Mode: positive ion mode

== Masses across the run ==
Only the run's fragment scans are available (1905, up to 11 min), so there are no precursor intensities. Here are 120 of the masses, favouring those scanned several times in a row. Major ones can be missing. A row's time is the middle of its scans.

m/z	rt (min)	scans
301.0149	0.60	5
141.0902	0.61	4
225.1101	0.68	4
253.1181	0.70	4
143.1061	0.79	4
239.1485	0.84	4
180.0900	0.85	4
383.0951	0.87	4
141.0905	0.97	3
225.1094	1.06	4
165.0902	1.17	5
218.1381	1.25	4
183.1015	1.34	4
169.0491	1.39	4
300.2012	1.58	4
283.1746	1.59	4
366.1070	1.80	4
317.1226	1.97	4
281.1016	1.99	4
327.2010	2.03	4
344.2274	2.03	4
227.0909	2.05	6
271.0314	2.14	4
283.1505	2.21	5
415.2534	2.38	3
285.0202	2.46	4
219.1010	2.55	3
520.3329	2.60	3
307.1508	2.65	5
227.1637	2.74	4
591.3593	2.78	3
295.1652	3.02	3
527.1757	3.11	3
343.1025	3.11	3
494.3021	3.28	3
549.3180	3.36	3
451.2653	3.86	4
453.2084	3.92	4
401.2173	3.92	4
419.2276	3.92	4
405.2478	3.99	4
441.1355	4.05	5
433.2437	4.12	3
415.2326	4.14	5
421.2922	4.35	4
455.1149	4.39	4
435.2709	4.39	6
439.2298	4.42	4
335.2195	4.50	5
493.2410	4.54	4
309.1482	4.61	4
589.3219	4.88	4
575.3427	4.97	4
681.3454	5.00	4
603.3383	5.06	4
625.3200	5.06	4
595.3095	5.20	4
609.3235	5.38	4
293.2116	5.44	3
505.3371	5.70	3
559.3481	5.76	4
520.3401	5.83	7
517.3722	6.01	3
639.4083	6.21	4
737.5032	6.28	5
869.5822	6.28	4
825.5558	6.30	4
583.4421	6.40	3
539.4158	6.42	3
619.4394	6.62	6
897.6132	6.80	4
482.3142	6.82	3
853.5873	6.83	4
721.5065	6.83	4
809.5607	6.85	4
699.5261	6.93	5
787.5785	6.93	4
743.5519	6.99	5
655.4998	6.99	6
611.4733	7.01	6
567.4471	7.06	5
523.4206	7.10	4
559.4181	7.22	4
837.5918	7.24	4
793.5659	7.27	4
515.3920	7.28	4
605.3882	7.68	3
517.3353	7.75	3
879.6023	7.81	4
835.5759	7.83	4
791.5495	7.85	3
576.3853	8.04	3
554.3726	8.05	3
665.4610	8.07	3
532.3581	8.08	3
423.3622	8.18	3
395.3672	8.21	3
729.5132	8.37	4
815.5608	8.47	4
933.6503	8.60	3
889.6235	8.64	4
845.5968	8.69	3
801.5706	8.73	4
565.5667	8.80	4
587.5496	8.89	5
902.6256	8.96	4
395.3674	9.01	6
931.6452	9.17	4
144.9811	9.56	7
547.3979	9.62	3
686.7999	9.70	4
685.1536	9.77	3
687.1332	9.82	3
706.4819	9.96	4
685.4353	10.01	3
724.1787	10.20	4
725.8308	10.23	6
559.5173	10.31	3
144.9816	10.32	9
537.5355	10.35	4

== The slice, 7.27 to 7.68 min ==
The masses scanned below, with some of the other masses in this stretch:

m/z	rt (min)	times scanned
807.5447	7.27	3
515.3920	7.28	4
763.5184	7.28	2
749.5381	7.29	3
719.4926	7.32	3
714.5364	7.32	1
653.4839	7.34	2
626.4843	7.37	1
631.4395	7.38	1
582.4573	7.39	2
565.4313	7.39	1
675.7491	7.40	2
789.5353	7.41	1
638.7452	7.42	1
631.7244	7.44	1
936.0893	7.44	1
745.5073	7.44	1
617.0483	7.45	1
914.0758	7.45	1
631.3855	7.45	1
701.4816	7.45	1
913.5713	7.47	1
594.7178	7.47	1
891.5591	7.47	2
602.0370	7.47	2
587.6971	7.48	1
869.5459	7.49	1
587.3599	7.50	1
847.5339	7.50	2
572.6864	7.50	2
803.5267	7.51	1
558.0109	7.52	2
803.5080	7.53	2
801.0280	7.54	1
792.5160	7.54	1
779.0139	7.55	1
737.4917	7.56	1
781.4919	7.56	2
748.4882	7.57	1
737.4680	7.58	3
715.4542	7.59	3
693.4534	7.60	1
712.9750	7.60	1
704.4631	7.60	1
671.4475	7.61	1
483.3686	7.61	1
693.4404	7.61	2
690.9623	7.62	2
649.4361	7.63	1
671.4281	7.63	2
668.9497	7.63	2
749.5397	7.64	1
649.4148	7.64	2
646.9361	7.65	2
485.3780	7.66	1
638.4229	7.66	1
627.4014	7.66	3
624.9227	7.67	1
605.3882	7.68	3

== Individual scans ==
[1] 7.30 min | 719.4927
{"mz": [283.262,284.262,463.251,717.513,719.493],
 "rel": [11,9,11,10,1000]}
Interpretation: Best ion formula, uncertain: C36H72NaO12+. A better scan would help confirm this.
Chance of each structure for C36H72O12 [M+Na]+: CCCCCCCCCCCCCCCC(=O)OCCOCCOCCOCCOCCOCCOCCOCCOCCOCCO, p=26%; not listed, p=74%
Annotated peaks: 283.262: C18H35O2+; 463.251: C20H40NaO10+; 719.493: C36H72NaO12+ precursor

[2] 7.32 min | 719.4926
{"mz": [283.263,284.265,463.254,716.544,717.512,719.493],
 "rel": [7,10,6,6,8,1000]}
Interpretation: Best ion formula, uncertain: C36H72NaO12+. A better scan would help confirm this.

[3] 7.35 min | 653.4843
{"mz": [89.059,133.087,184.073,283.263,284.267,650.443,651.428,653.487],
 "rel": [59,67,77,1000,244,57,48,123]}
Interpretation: Best ion formula, uncertain: C34H69O11+. A better scan would help confirm this.
Chance of each structure for C34H68O11 [M+H]+: CCCCCCCCCCCCCCCC(=O)OCCOCCOCCOCCOCCOCCOCCOCCOCCO, p=10%; not listed, p=90%
Annotated peaks: 89.059: C4H9O2+; 283.263: C18H35O2+; 653.487: C34H69O11+ precursor

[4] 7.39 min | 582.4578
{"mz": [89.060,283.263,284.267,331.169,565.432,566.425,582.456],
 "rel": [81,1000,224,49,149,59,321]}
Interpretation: [M+NH4]+ of C30H60O9; probably CCCCCCCCCCCCCCCC(=O)OCCOCCOCCOCCOCCOCCOCCO or a near isomer. Likely class: Fatty Acyls.
Annotated peaks: 89.060: C4H9O2+; 283.263: C18H35O2+; 566.425: C29H60NO9+ (CH4 lost); 582.456: C30H64NO9+ precursor

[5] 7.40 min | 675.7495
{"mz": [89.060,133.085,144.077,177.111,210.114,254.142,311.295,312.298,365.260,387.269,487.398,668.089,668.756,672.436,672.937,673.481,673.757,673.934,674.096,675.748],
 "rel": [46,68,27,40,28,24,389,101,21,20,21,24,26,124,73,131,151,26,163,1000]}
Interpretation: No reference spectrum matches. No confident formula. Small ions: 144.077 C5H10N3O2+, 133.085 C6H13O3+, 89.060 C4H9O2+. Often a marker: 133.085 (polyethylene glycol unit); isomers are possible.

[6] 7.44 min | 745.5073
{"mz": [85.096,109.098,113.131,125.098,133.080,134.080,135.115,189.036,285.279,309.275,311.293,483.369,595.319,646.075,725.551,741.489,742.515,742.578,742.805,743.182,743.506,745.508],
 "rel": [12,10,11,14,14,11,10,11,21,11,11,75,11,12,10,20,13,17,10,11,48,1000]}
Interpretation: Ion formula C38H74NaO12+; adduct and structure open. A better scan would help confirm this.

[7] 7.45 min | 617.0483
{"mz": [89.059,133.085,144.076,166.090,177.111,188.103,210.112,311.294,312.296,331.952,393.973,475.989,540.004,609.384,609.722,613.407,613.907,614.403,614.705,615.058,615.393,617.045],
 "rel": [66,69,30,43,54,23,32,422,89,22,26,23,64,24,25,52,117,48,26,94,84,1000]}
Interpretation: Reads as inorganic or metal-containing ion. A better scan would help confirm this.

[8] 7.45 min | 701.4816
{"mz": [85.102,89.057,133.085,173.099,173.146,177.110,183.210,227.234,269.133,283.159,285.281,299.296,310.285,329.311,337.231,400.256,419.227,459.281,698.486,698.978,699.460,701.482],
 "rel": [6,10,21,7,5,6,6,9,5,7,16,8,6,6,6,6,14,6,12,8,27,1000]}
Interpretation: Best ion formula, uncertain: C36H70NaO11+. A better scan would help confirm this.

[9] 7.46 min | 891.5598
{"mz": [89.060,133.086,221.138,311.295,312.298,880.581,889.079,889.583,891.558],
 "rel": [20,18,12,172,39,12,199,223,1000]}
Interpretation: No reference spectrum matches. No confident formula. Small ions: 133.086 C6H13O3+, 89.060 C4H9O2+.

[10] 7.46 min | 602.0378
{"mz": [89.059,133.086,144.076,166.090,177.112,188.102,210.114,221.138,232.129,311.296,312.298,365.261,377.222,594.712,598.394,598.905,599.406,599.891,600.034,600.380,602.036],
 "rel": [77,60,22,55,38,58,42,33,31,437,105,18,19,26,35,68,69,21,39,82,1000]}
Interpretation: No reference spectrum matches. No confident formula. Small ions: 133.086 C6H13O3+, 89.059 C4H9O2+. Often a marker: 89.059 (polyethylene glycol unit); isomers are possible.

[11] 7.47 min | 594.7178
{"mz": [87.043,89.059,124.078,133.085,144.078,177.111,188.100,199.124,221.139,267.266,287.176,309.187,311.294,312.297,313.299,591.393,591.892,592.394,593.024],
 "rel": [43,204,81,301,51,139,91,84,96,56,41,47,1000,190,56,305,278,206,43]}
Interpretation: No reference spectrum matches. No confident formula. Small ions: 133.085 C6H13O3+, 89.059 C4H9O2+. Often a marker: 133.085 (polyethylene glycol unit), 89.059 (polyethylene glycol unit); isomers are possible.

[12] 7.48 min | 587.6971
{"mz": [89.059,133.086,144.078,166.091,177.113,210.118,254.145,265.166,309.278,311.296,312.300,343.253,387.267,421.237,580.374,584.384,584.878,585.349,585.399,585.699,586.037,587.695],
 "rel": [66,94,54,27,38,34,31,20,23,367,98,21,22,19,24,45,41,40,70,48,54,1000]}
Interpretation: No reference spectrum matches. No confident formula. Small ions: 133.086 C6H13O3+, 89.059 C4H9O2+. Often a marker: 133.086 (polyethylene glycol unit), 89.059 (polyethylene glycol unit); isomers are possible.

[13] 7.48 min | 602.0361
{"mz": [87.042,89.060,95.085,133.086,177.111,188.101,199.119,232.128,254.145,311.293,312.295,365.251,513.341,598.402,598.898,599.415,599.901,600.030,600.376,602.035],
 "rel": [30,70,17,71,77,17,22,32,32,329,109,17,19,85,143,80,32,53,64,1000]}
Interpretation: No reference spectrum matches. No confident formula. Small ions: 133.086 C6H13O3+, 95.085 C7H11+, 89.060 C4H9O2+. Often a marker: 133.086 (polyethylene glycol unit), 89.060 (polyethylene glycol unit); isomers are possible.

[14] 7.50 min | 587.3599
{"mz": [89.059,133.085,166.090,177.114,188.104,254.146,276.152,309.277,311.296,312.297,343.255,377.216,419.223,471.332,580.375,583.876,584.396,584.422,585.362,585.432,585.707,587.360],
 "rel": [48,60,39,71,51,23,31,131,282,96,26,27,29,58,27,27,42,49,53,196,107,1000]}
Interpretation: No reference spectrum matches. No confident formula. Small ions: 89.059 C4H9O2+. Often a marker: 89.059 (polyethylene glycol unit); isomers are possible.

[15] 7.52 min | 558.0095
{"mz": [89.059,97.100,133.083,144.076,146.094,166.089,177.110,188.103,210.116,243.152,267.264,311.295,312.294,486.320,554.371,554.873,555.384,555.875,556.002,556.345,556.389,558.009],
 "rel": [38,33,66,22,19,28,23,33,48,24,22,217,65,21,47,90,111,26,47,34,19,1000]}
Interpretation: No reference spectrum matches. No confident formula. Small ions: 144.076 C5H10N3O2+, 89.059 C4H9O2+. Often a marker: 89.059 (polyethylene glycol unit); isomers are possible.

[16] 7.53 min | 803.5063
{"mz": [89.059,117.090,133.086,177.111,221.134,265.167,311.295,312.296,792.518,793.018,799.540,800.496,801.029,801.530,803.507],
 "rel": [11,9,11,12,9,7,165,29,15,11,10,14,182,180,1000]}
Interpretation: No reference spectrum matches. No confident formula. Small ions: 133.086 C6H13O3+, 89.059 C4H9O2+.

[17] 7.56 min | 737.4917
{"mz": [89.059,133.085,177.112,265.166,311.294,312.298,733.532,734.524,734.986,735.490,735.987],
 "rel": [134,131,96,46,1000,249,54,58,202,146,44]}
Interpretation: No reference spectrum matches. No confident formula. Small ions: 133.085 C6H13O3+, 89.059 C4H9O2+.

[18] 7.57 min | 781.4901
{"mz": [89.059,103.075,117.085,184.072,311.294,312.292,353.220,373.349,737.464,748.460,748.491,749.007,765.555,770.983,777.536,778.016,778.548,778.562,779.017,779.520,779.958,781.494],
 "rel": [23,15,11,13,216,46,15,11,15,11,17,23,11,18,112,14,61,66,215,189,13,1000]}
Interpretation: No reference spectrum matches. No confident formula. Small ions: 103.075 C5H11O2+, 89.059 C4H9O2+.

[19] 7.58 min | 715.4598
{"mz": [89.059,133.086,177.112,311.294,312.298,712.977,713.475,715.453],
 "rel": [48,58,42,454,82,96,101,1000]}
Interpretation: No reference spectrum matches. No confident formula. Small ions: 133.086 C6H13O3+, 89.059 C4H9O2+.

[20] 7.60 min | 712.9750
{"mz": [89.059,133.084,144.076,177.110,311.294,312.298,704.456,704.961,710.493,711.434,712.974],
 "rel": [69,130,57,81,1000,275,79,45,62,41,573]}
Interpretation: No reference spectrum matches. No confident formula. Small ions: 144.076 C5H10N3O2+, 89.059 C4H9O2+.

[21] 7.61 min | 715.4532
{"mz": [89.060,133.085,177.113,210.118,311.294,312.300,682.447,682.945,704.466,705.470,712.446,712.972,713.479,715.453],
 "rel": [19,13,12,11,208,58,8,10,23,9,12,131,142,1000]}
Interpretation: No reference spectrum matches. No confident formula. Small ions: 133.085 C6H13O3+, 89.060 C4H9O2+.

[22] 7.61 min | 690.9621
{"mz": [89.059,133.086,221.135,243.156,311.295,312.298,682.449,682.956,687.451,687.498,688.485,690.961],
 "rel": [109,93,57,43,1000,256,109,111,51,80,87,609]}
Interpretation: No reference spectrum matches. No confident formula. Small ions: 133.086 C6H13O3+, 89.059 C4H9O2+.

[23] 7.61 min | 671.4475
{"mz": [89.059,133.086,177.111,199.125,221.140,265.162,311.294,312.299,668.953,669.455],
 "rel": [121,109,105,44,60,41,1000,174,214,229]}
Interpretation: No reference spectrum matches. No confident formula. Small ions: 133.086 C6H13O3+, 89.059 C4H9O2+.

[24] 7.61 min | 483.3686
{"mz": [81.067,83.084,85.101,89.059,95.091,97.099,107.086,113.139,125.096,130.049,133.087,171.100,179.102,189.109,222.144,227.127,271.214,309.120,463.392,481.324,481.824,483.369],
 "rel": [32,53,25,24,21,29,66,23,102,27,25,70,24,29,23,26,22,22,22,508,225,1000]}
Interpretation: Best ion formula, uncertain: C28H51O6+. A better scan would help confirm this.

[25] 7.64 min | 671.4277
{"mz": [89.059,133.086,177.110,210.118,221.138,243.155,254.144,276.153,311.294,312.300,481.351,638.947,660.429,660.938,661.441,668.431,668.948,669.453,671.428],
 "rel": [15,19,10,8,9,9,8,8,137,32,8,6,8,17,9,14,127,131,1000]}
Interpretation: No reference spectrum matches. No confident formula. Small ions: 133.086 C6H13O3+, 89.059 C4H9O2+.

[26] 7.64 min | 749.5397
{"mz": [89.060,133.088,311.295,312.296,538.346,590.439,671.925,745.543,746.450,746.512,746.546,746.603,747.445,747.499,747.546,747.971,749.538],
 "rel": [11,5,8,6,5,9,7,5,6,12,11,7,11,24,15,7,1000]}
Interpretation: Best ion formula, uncertain: C38H78NaO12+. Another ion of the same compound would help confirm this.

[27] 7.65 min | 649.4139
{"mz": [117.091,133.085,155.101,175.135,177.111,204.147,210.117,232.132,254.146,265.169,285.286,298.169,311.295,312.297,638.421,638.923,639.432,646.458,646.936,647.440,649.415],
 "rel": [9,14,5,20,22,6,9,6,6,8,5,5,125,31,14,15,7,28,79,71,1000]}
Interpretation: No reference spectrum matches. No confident formula. Small ions: 133.085 C6H13O3+, 117.091 C6H13O2+.

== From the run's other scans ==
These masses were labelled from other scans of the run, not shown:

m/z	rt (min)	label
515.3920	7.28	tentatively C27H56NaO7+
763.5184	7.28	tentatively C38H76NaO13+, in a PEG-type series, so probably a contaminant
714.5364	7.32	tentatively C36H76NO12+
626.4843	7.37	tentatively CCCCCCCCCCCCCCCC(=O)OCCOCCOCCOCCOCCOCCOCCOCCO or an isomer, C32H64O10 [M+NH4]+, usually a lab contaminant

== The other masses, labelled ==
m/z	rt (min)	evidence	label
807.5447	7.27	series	likely a PEG-type polymer or detergent, in a series 44.026 Da apart in neutral mass
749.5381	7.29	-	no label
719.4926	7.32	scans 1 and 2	tentatively C36H72NaO12+, in a PEG-type series, so probably a contaminant
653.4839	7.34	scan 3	tentatively C34H69O11+
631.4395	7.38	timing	probably [M+Na]+ of the molecule that gives 626.4843 (C32H64O10), usually a lab contaminant
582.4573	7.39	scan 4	likely CCCCCCCCCCCCCCCC(=O)OCCOCCOCCOCCOCCOCCOCCO or an isomer, C30H60O9 [M+NH4]+, usually a lab contaminant
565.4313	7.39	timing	probably [M+H]+ of the molecule that gives 582.4573 (likely CCCCCCCCCCCCCCCC(=O)OCCOCCOCCOCCOCCOCCOCCO or an isomer), usually a lab contaminant
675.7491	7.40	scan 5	no label
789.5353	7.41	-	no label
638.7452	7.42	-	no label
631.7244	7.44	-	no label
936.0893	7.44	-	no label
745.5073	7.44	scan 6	probably C38H74NaO12+
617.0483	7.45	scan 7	probably an inorganic or metal-containing ion
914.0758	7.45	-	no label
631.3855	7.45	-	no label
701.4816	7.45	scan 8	tentatively C36H70NaO11+
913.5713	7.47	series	likely a PEG-type polymer or detergent, in a series 44.026 Da apart in neutral mass
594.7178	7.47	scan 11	no label
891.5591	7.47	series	likely a PEG-type polymer or detergent, in a series 44.026 Da apart in neutral mass
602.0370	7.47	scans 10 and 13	no label
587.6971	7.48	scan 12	no label
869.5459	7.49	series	likely a PEG-type polymer or detergent, in a series 44.026 Da apart in neutral mass
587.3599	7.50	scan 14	no label
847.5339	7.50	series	likely a PEG-type polymer or detergent, in a series 44.026 Da apart in neutral mass
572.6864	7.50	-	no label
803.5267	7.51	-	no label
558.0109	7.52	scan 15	no label
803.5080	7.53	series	likely a PEG-type polymer or detergent, in a series 44.026 Da apart in neutral mass
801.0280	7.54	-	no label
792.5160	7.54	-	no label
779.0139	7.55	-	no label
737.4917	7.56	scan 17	no label
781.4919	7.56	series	likely a PEG-type polymer or detergent, in a series 44.026 Da apart in neutral mass
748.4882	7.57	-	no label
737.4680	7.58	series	likely a PEG-type polymer or detergent, in a series 44.026 Da apart in neutral mass
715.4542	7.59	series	likely a PEG-type polymer or detergent, in a series 44.026 Da apart in neutral mass
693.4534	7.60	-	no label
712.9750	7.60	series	likely a PEG-type polymer or detergent, in a series 44.026 Da apart in neutral mass
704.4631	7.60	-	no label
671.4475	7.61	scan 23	no label
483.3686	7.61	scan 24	tentatively C28H51O6+
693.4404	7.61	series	likely a PEG-type polymer or detergent, in a series 44.026 Da apart in neutral mass
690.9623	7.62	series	likely a PEG-type polymer or detergent, in a series 44.026 Da apart in neutral mass
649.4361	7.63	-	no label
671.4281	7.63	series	likely a PEG-type polymer or detergent, in a series 44.026 Da apart in neutral mass
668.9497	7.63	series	likely a PEG-type polymer or detergent, in a series 44.026 Da apart in neutral mass
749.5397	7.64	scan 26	tentatively C38H78NaO12+
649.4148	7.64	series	likely a PEG-type polymer or detergent, in a series 44.026 Da apart in neutral mass
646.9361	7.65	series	likely a PEG-type polymer or detergent, in a series 44.026 Da apart in neutral mass
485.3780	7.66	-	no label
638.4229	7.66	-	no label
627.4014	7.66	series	likely a PEG-type polymer or detergent, in a series 44.026 Da apart in neutral mass
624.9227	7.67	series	likely a PEG-type polymer or detergent, in a series 44.026 Da apart in neutral mass
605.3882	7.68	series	likely a PEG-type polymer or detergent, in a series 44.026 Da apart in neutral mass

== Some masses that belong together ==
- At 7.37 min, 2 masses probably come from one molecule, tentatively CCCCCCCCCCCCCCCC(=O)OCCOCCOCCOCCOCCOCCOCCOCCO or an isomer (C32H64O10), usually a lab contaminant: 626.4843 [M+NH4]+ and 631.4395 [M+Na]+.
- At 7.39 min, 2 masses probably come from one molecule, likely CCCCCCCCCCCCCCCC(=O)OCCOCCOCCOCCOCCOCCOCCO or an isomer (C30H60O9), usually a lab contaminant: 582.4573 [M+NH4]+ and 565.4313 [M+H]+.